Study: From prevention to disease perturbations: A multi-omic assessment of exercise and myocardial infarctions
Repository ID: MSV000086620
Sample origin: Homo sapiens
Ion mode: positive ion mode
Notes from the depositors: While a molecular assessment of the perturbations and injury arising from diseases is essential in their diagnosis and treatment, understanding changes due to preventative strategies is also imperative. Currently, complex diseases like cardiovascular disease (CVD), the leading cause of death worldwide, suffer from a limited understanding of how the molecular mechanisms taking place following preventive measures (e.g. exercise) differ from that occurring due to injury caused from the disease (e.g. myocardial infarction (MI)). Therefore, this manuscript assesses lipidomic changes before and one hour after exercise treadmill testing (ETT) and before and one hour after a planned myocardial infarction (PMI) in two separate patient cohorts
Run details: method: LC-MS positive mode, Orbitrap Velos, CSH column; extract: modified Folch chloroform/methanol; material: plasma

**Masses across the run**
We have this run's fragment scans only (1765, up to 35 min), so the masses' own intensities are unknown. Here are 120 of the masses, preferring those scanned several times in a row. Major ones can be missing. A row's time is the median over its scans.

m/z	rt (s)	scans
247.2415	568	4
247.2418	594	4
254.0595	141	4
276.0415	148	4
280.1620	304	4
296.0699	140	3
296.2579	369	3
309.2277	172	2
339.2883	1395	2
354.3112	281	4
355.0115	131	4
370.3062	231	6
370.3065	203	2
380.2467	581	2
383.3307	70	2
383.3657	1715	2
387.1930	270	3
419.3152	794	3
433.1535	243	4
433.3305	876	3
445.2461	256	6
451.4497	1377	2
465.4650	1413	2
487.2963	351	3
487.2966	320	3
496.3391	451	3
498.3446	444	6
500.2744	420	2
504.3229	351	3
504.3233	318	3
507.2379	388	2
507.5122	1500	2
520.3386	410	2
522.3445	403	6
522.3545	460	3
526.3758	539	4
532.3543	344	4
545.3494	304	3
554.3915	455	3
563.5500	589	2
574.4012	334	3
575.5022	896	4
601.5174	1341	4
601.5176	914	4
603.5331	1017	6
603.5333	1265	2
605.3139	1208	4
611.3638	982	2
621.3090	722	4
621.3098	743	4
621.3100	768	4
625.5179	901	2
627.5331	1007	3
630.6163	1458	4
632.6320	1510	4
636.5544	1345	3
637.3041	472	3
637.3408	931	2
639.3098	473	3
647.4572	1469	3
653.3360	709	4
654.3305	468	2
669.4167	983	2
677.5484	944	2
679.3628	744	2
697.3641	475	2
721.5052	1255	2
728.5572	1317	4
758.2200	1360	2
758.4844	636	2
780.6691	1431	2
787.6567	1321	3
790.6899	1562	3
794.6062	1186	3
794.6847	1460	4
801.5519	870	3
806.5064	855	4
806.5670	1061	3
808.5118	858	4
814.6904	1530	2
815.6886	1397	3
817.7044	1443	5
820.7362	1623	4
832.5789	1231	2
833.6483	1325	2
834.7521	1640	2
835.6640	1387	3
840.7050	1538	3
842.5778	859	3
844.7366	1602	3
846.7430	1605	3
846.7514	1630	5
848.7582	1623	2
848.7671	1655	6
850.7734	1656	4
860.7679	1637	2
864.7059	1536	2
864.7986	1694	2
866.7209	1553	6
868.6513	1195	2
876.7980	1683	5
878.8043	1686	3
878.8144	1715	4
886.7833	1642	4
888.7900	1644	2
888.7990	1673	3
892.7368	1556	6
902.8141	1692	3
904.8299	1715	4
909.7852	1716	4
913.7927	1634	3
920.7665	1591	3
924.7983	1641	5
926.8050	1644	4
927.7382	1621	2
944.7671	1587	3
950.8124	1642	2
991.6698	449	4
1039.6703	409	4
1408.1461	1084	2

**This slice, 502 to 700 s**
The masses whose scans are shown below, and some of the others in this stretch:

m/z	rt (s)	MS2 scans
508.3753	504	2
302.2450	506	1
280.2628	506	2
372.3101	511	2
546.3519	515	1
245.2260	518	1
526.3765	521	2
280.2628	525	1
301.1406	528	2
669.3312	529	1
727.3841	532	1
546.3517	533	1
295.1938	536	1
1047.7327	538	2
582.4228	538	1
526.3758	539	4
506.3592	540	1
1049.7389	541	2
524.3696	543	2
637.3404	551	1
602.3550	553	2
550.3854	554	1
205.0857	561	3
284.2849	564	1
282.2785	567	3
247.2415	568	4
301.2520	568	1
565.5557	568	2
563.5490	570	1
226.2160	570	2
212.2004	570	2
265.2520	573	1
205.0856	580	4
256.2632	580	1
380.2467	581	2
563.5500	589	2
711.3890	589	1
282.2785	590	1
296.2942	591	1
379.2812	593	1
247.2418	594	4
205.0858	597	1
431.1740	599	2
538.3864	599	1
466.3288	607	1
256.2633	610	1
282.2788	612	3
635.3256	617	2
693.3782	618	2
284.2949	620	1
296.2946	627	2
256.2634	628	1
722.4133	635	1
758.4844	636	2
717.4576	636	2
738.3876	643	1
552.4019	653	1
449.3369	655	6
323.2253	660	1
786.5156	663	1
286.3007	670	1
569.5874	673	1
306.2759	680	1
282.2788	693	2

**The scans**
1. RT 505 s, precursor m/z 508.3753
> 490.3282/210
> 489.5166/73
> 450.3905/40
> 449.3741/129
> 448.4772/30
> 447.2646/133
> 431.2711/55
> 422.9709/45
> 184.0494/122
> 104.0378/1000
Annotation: Tentative composition C26H55NO6P+.
Peak formulas, by exact mass: 449.3741 = C25H54O4P+ (loss of CHNO2)

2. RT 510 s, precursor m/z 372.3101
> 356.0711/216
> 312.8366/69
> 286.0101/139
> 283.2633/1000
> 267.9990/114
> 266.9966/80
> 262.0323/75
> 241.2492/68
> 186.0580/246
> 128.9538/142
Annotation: Tentatively the lipid MG 18:2 (C21H38O4, [M+NH4]+). A better scan would help confirm this.
Peak formulas, by exact mass: 283.2633 = C18H35O2+ (loss of C3H7NO2)

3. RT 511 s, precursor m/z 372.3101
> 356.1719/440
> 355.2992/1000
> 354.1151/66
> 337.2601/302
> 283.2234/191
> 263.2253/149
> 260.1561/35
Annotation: Tentative composition C21H42NO4+. Much of the strong signal is not assigned to this ion.

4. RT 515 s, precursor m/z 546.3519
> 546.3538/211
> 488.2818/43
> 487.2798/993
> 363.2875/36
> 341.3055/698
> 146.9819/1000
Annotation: Tentatively the lipid LPC 18:0 (C26H54NO7P, [M+Na]+).
Peak formulas, by exact mass: 146.9819 = C2H5NaO4P+; 341.3055 = C21H41O3+; 487.2798 = C23H45NaO7P+ (loss of C3H9N); 546.3538 = C26H54NNaO7P+ precursor

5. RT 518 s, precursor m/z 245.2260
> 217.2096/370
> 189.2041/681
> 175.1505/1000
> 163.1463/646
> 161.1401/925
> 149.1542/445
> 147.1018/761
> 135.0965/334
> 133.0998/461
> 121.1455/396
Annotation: Tentative composition C18H29+. Possibly formed in the source. Much of the strong signal is not assigned to this ion.

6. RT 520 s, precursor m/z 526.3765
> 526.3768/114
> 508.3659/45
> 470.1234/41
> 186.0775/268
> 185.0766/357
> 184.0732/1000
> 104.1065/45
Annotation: Composition C26H55NO7P+; not identified further. Class: Glycerophospholipids. What was isolated is the M+2 isotope of that ion.

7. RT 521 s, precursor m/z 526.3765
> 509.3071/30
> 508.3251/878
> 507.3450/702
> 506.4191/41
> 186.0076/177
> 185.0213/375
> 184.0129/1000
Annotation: Tentative composition C26H55NO7P+. What was isolated is the M+2 isotope of that ion.

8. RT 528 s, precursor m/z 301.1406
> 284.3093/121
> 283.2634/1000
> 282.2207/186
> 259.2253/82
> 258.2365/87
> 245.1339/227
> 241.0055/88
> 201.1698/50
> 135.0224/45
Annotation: Tentative composition C16H22NaO4+.

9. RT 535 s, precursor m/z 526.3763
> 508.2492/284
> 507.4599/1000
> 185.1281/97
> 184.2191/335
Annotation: Tentative composition C26H55NO7P+. What was isolated is the M+2 isotope of that ion.

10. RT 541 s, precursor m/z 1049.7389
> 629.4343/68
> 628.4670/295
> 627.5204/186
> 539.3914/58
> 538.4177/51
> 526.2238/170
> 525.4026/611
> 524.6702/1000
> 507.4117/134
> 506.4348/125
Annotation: Tentative composition C52H109N2O14P2+. What was isolated is the M+2 isotope of that ion.

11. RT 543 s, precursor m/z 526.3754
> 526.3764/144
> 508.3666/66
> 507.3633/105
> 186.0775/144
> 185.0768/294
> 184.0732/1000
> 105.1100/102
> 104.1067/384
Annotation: Tentative composition C26H55NO7P+. Class: Glycerophospholipids. What was isolated is the M+2 isotope of that ion.

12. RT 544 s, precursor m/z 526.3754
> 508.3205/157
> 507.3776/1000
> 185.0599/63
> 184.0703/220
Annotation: Tentative composition C26H55NO7P+. What was isolated is the M+2 isotope of that ion.

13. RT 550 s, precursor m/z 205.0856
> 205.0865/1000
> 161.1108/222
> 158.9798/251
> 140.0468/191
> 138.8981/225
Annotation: Tentative composition C12H13O3+. A better scan would help confirm this.

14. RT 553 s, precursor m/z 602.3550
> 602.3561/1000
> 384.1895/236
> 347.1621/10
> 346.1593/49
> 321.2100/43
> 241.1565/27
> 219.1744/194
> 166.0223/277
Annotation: [M+Na]+ of C34H49N3O5, probably Cn1c(=O)n(Cc2cc(C(C)(C)C)c(O)c(C(C)(C)C)c2)c(=O)n(Cc2cc(C(C)(C)C)c(O)c(C(C)(C)C)c2)c1=O. Class: Benzene and substituted derivatives.
Structure candidates for C34H49N3O5 [M+Na]+, most likely first: Cn1c(=O)n(Cc2cc(C(C)(C)C)c(O)c(C(C)(C)C)c2)c(=O)n(Cc2cc(C(C)(C)C)c(O)c(C(C)(C)C)c2)c1=O (0.77); not listed (0.23)
Peak formulas, by exact mass: 166.0223 = C4H5N3NaO3+; 219.1744 = C15H23O+ (*Cc1cc(C(C)(C)C)c(O)c(C(C)(C)C)c1); 241.1565 = C15H22NaO+; 321.2100 = C22H27NO+•; 384.1895 = C19H27N3NaO4+; 602.3561 = C34H49N3NaO5+ precursor

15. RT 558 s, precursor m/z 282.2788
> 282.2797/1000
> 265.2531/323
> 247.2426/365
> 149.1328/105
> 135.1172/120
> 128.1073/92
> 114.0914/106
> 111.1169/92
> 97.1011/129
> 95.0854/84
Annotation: Tentatively the lipid FA 18:1 amide (C18H35NO, [M+H]+).
Peak formulas, by exact mass: 95.0854 = C7H11+; 97.1011 = C7H13+; 111.1169 = C8H15+; 114.0914 = C6H12NO+; 128.1073 = C7H14NO+; 135.1172 = C10H15+; 149.1328 = C11H17+; 247.2426 = C18H31+ (loss of H2O + NH3); 265.2531 = C18H33O+ (loss of NH3); 282.2797 = C18H36NO+ precursor

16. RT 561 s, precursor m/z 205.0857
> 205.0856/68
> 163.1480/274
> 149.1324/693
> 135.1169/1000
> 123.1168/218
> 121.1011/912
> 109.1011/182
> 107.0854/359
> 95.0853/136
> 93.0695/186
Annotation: Composition C12H13O3+; not identified further.

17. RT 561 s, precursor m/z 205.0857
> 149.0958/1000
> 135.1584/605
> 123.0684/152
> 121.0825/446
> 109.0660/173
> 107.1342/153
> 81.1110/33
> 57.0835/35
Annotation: Composition C12H13O3+; not identified further. A better scan would help confirm this. Much of the strong signal is not assigned to this ion.

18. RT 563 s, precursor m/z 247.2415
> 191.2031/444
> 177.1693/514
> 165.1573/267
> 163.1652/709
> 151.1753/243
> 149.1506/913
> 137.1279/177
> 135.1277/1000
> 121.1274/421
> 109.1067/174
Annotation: Composition C18H31+; not identified further. A better scan would help confirm this. Much of the strong signal is not assigned to this ion.

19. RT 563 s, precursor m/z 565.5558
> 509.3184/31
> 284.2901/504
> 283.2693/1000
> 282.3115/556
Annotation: Tentative composition C36H71N2O2+. What was isolated is the M+2 isotope of that ion.

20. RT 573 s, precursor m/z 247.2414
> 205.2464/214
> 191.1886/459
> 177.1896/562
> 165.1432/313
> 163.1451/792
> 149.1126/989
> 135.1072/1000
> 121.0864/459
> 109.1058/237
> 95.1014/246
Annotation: Composition C18H31+; not identified further. A better scan would help confirm this. Much of the strong signal is not assigned to this ion.

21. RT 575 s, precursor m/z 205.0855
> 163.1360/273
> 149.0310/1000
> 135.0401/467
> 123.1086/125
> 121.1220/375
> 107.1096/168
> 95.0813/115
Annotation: Composition C12H13O3+; not identified further. A better scan would help confirm this. Much of the strong signal is not assigned to this ion.

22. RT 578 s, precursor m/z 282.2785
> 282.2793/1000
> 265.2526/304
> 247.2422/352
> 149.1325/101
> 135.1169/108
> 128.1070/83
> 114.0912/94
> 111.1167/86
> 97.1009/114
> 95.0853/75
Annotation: Tentatively the lipid FA 18:1 amide (C18H35NO, [M+H]+).
Peak formulas, by exact mass: 95.0853 = C7H11+; 97.1009 = C7H13+; 111.1167 = C8H15+; 114.0912 = C6H12NO+; 128.1070 = C7H14NO+; 135.1169 = C10H15+; 149.1325 = C11H17+; 247.2422 = C18H31+ (loss of H2O + NH3); 265.2526 = C18H33O+ (loss of NH3); 282.2793 = C18H36NO+ precursor

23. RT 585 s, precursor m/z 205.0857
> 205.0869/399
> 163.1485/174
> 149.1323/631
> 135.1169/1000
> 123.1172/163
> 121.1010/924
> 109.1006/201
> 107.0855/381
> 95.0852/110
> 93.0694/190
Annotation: Composition C12H13O3+; not identified further.

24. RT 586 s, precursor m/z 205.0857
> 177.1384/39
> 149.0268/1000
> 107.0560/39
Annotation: Tentative composition C12H13O3+. Much of the strong signal is not assigned to this ion.

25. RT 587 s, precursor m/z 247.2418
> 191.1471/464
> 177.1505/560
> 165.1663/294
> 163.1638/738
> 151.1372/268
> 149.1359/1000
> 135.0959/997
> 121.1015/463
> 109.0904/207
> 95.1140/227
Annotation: Composition C18H31+; not identified further. A better scan would help confirm this. Much of the strong signal is not assigned to this ion.

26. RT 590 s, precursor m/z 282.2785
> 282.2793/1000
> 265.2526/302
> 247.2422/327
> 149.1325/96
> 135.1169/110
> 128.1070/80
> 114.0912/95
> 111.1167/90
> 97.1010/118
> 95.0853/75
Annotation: Tentatively the lipid FA 18:1 amide (C18H35NO, [M+H]+).
Peak formulas, by exact mass: 95.0853 = C7H11+; 97.1010 = C7H13+; 111.1167 = C8H15+; 114.0912 = C6H12NO+; 128.1070 = C7H14NO+; 135.1169 = C10H15+; 149.1325 = C11H17+; 247.2422 = C18H31+ (loss of H2O + NH3); 265.2526 = C18H33O+ (loss of NH3); 282.2793 = C18H36NO+ precursor

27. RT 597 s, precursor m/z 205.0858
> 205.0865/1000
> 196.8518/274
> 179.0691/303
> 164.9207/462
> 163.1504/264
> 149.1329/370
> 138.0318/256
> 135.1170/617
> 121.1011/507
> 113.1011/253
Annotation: Composition C12H13O3+; not identified further. A better scan would help confirm this.

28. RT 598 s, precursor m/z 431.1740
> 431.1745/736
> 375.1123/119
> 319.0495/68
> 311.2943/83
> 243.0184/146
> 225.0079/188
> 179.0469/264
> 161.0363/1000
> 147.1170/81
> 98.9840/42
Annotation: Tentative composition C20H33O6P2+.
Structure candidates for C20H32O6P2 [M+H]+, most likely first: COP1OCC2(CO1)COP(Oc1ccc(C(C)(C)C)cc1C(C)(C)C)OC2 (in silico) (0.18); not listed (0.82)
Peak formulas, by exact mass: 147.1170 = C11H15+; 161.0363 = C6H10O3P+; 225.0079 = C6H11O5P2+; 243.0184 = C6H13O6P2+; 319.0495 = C12H17O6P2+; 375.1123 = C16H25O6P2+ (loss of C4H8); 431.1745 = C20H33O6P2+ precursor

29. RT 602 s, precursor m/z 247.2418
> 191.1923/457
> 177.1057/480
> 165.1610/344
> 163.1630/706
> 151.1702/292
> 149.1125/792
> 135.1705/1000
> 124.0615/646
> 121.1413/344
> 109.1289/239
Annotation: Composition C18H31+; not identified further. A better scan would help confirm this. Much of the strong signal is not assigned to this ion.

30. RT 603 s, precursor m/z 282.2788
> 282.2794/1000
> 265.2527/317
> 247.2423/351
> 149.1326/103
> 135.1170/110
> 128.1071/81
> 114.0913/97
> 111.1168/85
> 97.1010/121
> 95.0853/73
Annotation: Tentatively the lipid FA 18:1 amide (C18H35NO, [M+H]+).
Peak formulas, by exact mass: 95.0853 = C7H11+; 97.1010 = C7H13+; 111.1168 = C8H15+; 114.0913 = C6H12NO+; 128.1071 = C7H14NO+; 135.1170 = C10H15+; 149.1326 = C11H17+; 247.2423 = C18H31+ (loss of H2O + NH3); 265.2527 = C18H33O+ (loss of NH3); 282.2794 = C18H36NO+ precursor

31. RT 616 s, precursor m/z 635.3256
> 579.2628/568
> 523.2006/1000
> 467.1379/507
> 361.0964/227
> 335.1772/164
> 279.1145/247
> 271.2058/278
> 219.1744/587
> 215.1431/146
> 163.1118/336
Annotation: Neutral losses: C4H8 to 579.2628. Low-mass fragments fit 163.1118 C11H15O+.

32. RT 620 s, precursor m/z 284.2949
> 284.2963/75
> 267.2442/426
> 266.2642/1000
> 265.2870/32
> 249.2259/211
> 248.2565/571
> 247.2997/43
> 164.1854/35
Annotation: Tentative composition C18H38NO+. Much of the strong signal is not assigned to this ion.

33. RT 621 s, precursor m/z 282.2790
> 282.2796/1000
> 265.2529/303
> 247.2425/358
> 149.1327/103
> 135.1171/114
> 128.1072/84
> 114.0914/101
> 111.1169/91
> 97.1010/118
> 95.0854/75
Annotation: Tentatively the lipid FA 18:1 amide (C18H35NO, [M+H]+).
Peak formulas, by exact mass: 95.0854 = C7H11+; 97.1010 = C7H13+; 111.1169 = C8H15+; 114.0914 = C6H12NO+; 128.1072 = C7H14NO+; 135.1171 = C10H15+; 149.1327 = C11H17+; 247.2425 = C18H31+ (loss of H2O + NH3); 265.2529 = C18H33O+ (loss of NH3); 282.2796 = C18H36NO+ precursor

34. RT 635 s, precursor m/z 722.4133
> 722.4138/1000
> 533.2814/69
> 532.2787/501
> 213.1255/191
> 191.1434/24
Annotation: [M+Na]+ of C42H57N3O6; best candidate, uncertain: Antioxidant TH-1790, Cc1cc(C(C)(C)C)c(O)c(C)c1Cn1c(=O)n(Cc2c(C)cc(C(C)(C)C)c(O)c2C)c(=O)n(Cc2c(C)cc(C(C)(C)C)c(O)c2C)c1=O. Class: Benzene and substituted derivatives.
Structure candidates for C42H57N3O6 [M+Na]+, most likely first: Antioxidant TH-1790, Cc1cc(C(C)(C)C)c(O)c(C)c1Cn1c(=O)n(Cc2c(C)cc(C(C)(C)C)c(O)c2C)c(=O)n(Cc2c(C)cc(C(C)(C)C)c(O)c2C)c1=O (0.57); CCc1cc(Cn2c(=O)n(Cc3cc(CC)c(O)c(C(C)(C)C)c3)c(=O)n(Cc3cc(CC)c(O)c(C(C)(C)C)c3)c2=O)cc(C(C)(C)C)c1O (0.04); CC(C)c1cc(Cn2c(=O)n(Cc3cc(C(C)C)c(O)c(C(C)C)c3)c(=O)n(Cc3cc(C(C)C)c(O)c(C(C)C)c3)c2=O)cc(C(C)C)c1O (0.04); not listed (0.35)
Peak formulas, by exact mass: 191.1434 = C13H19O+; 213.1255 = C13H18NaO+; 722.4138 = C42H57N3NaO6+ precursor

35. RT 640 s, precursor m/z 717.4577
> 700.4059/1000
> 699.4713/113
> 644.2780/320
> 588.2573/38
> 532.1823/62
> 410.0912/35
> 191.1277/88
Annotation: Elutes with scan 34, and the two masses fit one molecule, C42H57N3O6, as [M+Na]+ there and [M+NH4]+ here. The ion is then C42H61N4O6+.

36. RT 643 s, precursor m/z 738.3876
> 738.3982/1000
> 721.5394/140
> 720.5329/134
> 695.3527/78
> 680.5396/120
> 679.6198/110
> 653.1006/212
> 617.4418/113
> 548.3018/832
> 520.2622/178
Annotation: [M+K]+ of C42H57N3O6; best candidate, uncertain: Antioxidant TH-1790, Cc1cc(C(C)(C)C)c(O)c(C)c1Cn1c(=O)n(Cc2c(C)cc(C(C)(C)C)c(O)c2C)c(=O)n(Cc2c(C)cc(C(C)(C)C)c(O)c2C)c1=O. This ion alone may not settle the call.
Peak formulas, by exact mass: 520.2622 = C33H39KNO2+

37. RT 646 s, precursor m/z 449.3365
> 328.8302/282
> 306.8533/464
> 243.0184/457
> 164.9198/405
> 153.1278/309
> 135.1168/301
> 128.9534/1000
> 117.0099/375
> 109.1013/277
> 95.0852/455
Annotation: Tentative composition C26H45N2O4+. A better scan would help confirm this.

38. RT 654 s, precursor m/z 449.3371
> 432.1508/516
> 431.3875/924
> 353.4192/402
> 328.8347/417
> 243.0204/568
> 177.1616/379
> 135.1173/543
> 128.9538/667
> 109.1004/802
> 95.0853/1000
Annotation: Tentative composition C26H45N2O4+. A better scan would help confirm this.

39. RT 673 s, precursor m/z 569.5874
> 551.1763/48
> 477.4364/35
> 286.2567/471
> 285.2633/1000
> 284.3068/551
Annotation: Tentative composition C36H75N2O2+. What was isolated is the M+2 isotope of that ion.

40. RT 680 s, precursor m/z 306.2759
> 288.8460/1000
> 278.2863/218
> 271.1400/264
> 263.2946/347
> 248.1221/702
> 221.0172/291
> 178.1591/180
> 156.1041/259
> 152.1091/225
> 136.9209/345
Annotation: Tentative composition C18H37NNaO+. This ion alone may not settle the call.

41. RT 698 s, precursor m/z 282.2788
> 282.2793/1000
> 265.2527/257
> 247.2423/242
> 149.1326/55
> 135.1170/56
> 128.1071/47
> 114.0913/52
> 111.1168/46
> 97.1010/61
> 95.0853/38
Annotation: Tentatively the lipid FA 18:1 amide (C18H35NO, [M+H]+).
Peak formulas, by exact mass: 95.0853 = C7H11+; 97.1010 = C7H13+; 111.1168 = C8H15+; 114.0913 = C6H12NO+; 128.1071 = C7H14NO+; 135.1170 = C10H15+; 149.1326 = C11H17+; 247.2423 = C18H31+ (loss of H2O + NH3); 265.2527 = C18H33O+ (loss of NH3); 282.2793 = C18H36NO+ precursor

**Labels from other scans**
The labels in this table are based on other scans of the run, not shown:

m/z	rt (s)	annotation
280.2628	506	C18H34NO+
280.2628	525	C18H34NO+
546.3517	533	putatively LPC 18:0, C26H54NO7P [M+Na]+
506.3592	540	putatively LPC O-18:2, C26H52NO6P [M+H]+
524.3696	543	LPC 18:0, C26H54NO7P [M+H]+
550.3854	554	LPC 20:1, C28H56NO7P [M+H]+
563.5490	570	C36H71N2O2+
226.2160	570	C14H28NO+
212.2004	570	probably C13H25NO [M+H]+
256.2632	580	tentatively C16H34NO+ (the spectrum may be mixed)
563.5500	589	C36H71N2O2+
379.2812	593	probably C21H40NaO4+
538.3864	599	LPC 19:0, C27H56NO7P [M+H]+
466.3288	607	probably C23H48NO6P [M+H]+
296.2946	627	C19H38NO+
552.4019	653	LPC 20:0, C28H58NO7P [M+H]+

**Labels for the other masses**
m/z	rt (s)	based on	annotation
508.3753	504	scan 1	tentatively C26H55NO6P+
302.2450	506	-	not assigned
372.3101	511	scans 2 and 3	tentatively MG 18:2, C21H38O4 [M+NH4]+
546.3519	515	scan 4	tentatively LPC 18:0, C26H54NO7P [M+Na]+
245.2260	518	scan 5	tentatively C18H29+ (the spectrum may be mixed)
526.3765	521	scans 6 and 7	perhaps an isotope peak of C26H55NO7P+
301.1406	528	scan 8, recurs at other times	tentatively C16H22NaO4+ (perhaps background, or a peak's tail)
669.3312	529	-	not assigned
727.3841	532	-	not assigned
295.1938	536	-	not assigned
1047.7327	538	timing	probably [2M+H]+ of the molecule that gives 524.3696 (LPC 18:0)
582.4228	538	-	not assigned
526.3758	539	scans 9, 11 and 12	perhaps an isotope peak of C26H55NO7P+
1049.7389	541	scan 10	perhaps an isotope peak of C52H109N2O14P2+
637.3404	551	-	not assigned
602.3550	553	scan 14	likely Cn1c(=O)n(Cc2cc(C(C)(C)C)c(O)c(C(C)(C)C)c2)c(=O)n(Cc2cc(C(C)(C)C)c(O)c(C(C)(C)C)c2)c1=O, C34H49N3O5 [M+Na]+, usually a lab contaminant
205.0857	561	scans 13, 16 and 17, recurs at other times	tentatively C12H13O3+ (perhaps background, or a peak's tail)
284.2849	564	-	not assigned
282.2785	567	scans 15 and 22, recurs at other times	tentatively FA 18:1 amide, C18H35NO [M+H]+, usually a lab contaminant (perhaps background, or a peak's tail)
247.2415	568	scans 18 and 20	probably C18H31+ (the spectrum may be mixed)
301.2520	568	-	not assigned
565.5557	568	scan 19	perhaps an isotope peak of C36H71N2O2+
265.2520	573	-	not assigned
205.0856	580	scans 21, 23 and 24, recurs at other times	probably C12H13O3+ (the spectrum may be mixed) (perhaps background, or a peak's tail)
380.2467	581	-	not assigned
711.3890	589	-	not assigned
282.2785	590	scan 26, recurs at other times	tentatively FA 18:1 amide, C18H35NO [M+H]+, usually a lab contaminant (perhaps background, or a peak's tail)
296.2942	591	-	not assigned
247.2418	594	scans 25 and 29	probably C18H31+ (the spectrum may be mixed)
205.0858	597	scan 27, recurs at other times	probably C12H13O3+ (perhaps background, or a peak's tail)
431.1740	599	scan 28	tentatively C20H33O6P2+
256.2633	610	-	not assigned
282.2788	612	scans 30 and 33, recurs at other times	tentatively FA 18:1 amide, C18H35NO [M+H]+, usually a lab contaminant (perhaps background, or a peak's tail)
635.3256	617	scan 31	not assigned
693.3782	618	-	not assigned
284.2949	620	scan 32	tentatively C18H38NO+ (the spectrum may be mixed)
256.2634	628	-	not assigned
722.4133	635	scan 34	tentatively Antioxidant TH-1790, C42H57N3O6 [M+Na]+, usually a lab contaminant
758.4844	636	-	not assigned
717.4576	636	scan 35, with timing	probably [M+NH4]+ of the molecule that gives 722.4133 (tentatively Antioxidant TH-1790), usually a lab contaminant
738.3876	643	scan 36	tentatively Antioxidant TH-1790, C42H57N3O6 [M+K]+, usually a lab contaminant
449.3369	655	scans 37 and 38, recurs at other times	tentatively C26H45N2O4+ (perhaps background, or a peak's tail)
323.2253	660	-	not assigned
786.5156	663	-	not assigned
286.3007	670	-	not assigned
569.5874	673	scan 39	perhaps an isotope peak of C36H75N2O2+
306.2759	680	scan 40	tentatively C18H37NNaO+
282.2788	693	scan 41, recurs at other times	tentatively FA 18:1 amide, C18H35NO [M+H]+, usually a lab contaminant (perhaps background, or a peak's tail)

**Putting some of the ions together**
- At 543 s, 2 masses probably come from one molecule, LPC 18:0 (C26H54NO7P): 524.3696 [M+H]+ and 1047.7327 [2M+H]+.
- At 635 s, 2 masses probably come from one molecule, tentatively Antioxidant TH-1790 (C42H57N3O6), usually a lab contaminant: 722.4133 [M+Na]+ and 717.4576 [M+NH4]+.